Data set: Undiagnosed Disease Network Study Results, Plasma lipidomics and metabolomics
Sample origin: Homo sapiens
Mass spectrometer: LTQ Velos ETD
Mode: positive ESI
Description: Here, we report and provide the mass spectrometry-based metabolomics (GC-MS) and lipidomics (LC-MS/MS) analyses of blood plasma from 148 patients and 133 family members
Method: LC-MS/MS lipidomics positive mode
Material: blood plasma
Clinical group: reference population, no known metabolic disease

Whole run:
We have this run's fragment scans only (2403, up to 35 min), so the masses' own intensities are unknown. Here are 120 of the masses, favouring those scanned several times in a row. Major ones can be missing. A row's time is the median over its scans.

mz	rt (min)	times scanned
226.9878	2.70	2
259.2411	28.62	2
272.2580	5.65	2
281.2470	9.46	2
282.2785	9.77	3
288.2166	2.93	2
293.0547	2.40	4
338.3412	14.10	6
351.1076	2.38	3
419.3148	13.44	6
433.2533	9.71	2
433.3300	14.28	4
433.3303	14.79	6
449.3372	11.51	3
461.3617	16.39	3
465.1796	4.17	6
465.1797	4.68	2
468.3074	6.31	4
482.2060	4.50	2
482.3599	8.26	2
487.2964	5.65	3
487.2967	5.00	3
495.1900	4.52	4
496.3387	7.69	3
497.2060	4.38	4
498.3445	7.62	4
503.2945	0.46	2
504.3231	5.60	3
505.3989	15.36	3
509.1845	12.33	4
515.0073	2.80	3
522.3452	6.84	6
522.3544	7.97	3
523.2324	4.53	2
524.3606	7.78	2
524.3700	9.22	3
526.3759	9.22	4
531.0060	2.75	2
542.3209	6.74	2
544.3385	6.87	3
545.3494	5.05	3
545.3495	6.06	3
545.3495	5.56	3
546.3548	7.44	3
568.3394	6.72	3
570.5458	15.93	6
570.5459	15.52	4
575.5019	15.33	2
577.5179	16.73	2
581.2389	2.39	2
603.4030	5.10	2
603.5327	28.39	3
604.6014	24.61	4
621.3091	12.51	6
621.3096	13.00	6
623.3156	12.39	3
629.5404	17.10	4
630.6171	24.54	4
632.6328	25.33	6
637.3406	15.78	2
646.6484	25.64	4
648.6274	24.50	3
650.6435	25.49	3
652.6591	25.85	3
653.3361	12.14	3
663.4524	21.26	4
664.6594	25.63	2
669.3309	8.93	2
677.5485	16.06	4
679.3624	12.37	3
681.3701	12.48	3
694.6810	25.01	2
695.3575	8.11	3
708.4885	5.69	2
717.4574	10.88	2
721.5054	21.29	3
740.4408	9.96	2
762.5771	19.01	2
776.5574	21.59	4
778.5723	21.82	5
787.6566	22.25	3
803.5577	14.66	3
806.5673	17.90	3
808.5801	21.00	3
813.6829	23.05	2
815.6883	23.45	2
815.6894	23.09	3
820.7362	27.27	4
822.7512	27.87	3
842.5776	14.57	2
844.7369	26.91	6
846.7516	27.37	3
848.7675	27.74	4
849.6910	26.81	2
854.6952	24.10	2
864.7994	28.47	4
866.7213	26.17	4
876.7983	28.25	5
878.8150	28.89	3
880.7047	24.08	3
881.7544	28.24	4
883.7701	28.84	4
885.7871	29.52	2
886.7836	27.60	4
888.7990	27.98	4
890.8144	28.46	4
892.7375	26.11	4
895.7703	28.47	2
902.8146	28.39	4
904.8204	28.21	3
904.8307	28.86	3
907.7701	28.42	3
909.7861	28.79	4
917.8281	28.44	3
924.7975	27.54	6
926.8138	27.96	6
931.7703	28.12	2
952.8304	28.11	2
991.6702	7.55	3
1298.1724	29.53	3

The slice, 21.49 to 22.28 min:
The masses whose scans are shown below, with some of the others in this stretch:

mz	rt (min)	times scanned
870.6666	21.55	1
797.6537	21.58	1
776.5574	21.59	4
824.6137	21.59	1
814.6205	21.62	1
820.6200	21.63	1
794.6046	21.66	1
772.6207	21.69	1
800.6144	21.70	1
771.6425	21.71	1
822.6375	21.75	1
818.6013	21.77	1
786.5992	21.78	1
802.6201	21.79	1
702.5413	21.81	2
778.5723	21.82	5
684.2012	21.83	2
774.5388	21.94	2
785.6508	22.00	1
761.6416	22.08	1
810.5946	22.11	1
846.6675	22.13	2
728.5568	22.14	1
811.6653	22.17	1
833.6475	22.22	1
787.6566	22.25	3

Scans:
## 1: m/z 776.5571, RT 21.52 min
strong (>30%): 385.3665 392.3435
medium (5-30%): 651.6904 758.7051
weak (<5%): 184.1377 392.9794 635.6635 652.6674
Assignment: A weak lead: PE 40:5, C45H80NO8P, [M+H-H2O]+. (p = 0.68).
Assigned peaks: 385.3665 C24H49O3+

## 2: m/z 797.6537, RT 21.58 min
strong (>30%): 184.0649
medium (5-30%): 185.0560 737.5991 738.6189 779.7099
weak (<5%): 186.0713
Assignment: Probably SM 41:3;O2, C46H89N2O6P, as [M+H]+. This scan alone may not settle the call. (p = 0.75)

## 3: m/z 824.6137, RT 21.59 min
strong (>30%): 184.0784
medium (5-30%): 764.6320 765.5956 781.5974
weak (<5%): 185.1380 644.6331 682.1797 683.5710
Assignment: Best ion formula, uncertain: C47H87NO8P+. This scan alone may not settle the call. Much of the strong signal is not assigned to this ion.

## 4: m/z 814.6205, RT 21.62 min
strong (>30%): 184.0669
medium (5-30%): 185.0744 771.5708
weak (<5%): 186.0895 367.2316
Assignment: Best ion formula, uncertain: C46H87NO8P+. What was isolated is the M+2 isotope of that ion.

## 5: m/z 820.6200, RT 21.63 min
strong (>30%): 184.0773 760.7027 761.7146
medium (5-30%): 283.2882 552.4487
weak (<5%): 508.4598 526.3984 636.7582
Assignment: Best ion formula, uncertain: C48H87NO7P+.

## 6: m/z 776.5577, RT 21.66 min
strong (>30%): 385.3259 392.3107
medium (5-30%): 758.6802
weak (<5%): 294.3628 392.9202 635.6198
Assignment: Ion formula C45H79NO7P+; adduct and structure open. This scan alone may not settle the call.

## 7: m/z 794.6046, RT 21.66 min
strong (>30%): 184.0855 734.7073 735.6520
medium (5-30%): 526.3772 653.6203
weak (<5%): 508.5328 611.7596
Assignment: Best ion formula, uncertain: C46H85NO7P+. This scan alone may not settle the call. Much of the strong signal is not assigned to this ion.

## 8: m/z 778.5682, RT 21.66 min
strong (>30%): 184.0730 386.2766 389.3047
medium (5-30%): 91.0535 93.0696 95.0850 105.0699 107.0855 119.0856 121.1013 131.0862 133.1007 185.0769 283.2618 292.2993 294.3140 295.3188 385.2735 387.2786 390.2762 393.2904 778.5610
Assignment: By mass alone: 133.1007 C10H13+, 121.1013 C9H13+, 119.0856 C9H11+, 107.0855 C8H11+, 105.0699 C8H9+, 95.0850 C7H11+, 93.0696 C7H9+, 91.0535 C7H7+.

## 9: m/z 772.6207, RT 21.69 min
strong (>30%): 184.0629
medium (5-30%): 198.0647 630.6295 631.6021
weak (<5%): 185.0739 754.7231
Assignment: Best ion formula, uncertain: C44H87NO7P+.

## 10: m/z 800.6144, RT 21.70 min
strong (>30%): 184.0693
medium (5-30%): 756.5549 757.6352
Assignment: Ion formula C45H87NO8P+; adduct and structure open.

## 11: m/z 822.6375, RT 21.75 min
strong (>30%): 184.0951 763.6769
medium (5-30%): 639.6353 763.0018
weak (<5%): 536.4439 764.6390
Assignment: Best ion formula, uncertain: C48H89NO7P+. This scan alone may not settle the call.

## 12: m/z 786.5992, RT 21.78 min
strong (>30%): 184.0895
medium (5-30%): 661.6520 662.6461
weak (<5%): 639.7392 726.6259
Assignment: Ion formula C44H85NO8P+; adduct and structure open. This scan alone may not settle the call.

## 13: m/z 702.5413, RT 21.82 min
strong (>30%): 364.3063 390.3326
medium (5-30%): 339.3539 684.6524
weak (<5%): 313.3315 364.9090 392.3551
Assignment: Ion formula C39H77NO7P+; adduct and structure open. This scan alone may not settle the call.

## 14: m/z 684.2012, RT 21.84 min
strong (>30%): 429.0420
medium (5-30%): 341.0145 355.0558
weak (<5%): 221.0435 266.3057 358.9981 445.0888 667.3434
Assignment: Likely siloxane background ion. This scan alone may not settle the call. (p = 0.93)

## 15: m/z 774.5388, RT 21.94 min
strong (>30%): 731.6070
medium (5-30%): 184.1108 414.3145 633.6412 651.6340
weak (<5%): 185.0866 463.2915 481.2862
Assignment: Ion formula C43H78NNaO7P+; adduct and structure open. This ion alone may not settle the call. Much of the strong signal is not assigned to this ion.

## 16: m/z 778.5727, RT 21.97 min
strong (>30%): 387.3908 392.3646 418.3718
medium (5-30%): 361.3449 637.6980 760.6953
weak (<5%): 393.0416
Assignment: Ion formula C45H81NO7P+; adduct and structure open. This scan alone may not settle the call. (p = 0.98).
Assigned peaks: 361.3449 C25H45O+

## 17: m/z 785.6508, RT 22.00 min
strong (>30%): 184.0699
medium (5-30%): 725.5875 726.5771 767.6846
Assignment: Best ion formula, uncertain: C45H90N2O6P+.

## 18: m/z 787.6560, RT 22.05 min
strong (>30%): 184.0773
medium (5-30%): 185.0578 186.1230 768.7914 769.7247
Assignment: Best ion formula, uncertain: C45H90N2O6P+. What was isolated is the M+2 isotope of that ion.

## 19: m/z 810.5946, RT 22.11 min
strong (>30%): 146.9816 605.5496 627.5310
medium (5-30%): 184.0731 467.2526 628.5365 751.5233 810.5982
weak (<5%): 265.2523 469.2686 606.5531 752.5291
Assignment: Best ion formula, uncertain: C44H86NNaO8P+. This scan alone may not settle the call. (p = 0.81).
Assigned peaks: 810.5982 precursor | 751.5233 C41H77NaO8P+ (C3H9N lost) | 467.2526 C23H41NaO6P+ | 146.9816 C2H5NaO4P+

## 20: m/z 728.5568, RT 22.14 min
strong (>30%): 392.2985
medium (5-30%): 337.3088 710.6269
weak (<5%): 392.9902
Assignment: Ion formula C41H79NO7P+; adduct and structure open.

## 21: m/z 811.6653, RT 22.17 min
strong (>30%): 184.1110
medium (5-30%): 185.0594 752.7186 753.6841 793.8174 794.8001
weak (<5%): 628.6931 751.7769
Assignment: A weak lead: SM 42:3;O2, C47H91N2O6P, [M+H]+. This scan alone may not settle the call. (p = 0.67).
Assigned peaks: 185.0594 C12H9O2+ | 184.1110 C13H14N+

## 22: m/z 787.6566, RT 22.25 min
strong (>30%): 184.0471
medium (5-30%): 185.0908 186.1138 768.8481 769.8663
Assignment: Best ion formula, uncertain: C45H90N2O6P+. What was isolated is the M+2 isotope of that ion.

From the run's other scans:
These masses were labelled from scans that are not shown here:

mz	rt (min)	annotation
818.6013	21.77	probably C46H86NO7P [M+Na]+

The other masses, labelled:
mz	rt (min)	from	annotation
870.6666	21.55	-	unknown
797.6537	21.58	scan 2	likely SM 41:3;O2, C46H89N2O6P [M+H]+
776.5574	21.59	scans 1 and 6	tentatively PE 40:5, C45H80NO8P [M+H-H2O]+
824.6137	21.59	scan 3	tentatively C47H87NO8P+ (the spectrum may be mixed)
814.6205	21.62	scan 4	perhaps an isotope peak of C46H87NO8P+
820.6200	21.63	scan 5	tentatively C48H87NO7P+
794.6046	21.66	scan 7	tentatively C46H85NO7P+ (the spectrum may be mixed)
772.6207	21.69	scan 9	tentatively C44H87NO7P+
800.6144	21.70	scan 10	probably C45H87NO8P+
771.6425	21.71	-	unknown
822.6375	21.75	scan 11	tentatively C48H89NO7P+
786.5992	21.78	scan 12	probably C44H85NO8P+
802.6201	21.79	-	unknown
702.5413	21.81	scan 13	probably C39H77NO7P+
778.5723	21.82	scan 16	probably C45H81NO7P+
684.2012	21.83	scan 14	probably a siloxane background ion
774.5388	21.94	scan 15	probably C43H78NNaO7P+ (the spectrum may be mixed)
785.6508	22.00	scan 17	tentatively C45H90N2O6P+
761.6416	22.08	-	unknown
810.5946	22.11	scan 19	tentatively C44H86NNaO8P+
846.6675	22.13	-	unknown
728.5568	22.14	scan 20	probably C41H79NO7P+
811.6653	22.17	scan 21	tentatively SM 42:3;O2, C47H91N2O6P [M+H]+
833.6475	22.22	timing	probably [M+Na]+ of the molecule that gives 811.6653 (tentatively SM 42:3;O2)
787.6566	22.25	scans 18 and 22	perhaps an isotope peak of C45H90N2O6P+

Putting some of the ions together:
- At 22.17 min, 2 masses probably come from one molecule, tentatively SM 42:3;O2 (C47H91N2O6P): 811.6653 [M+H]+ and 833.6475 [M+Na]+.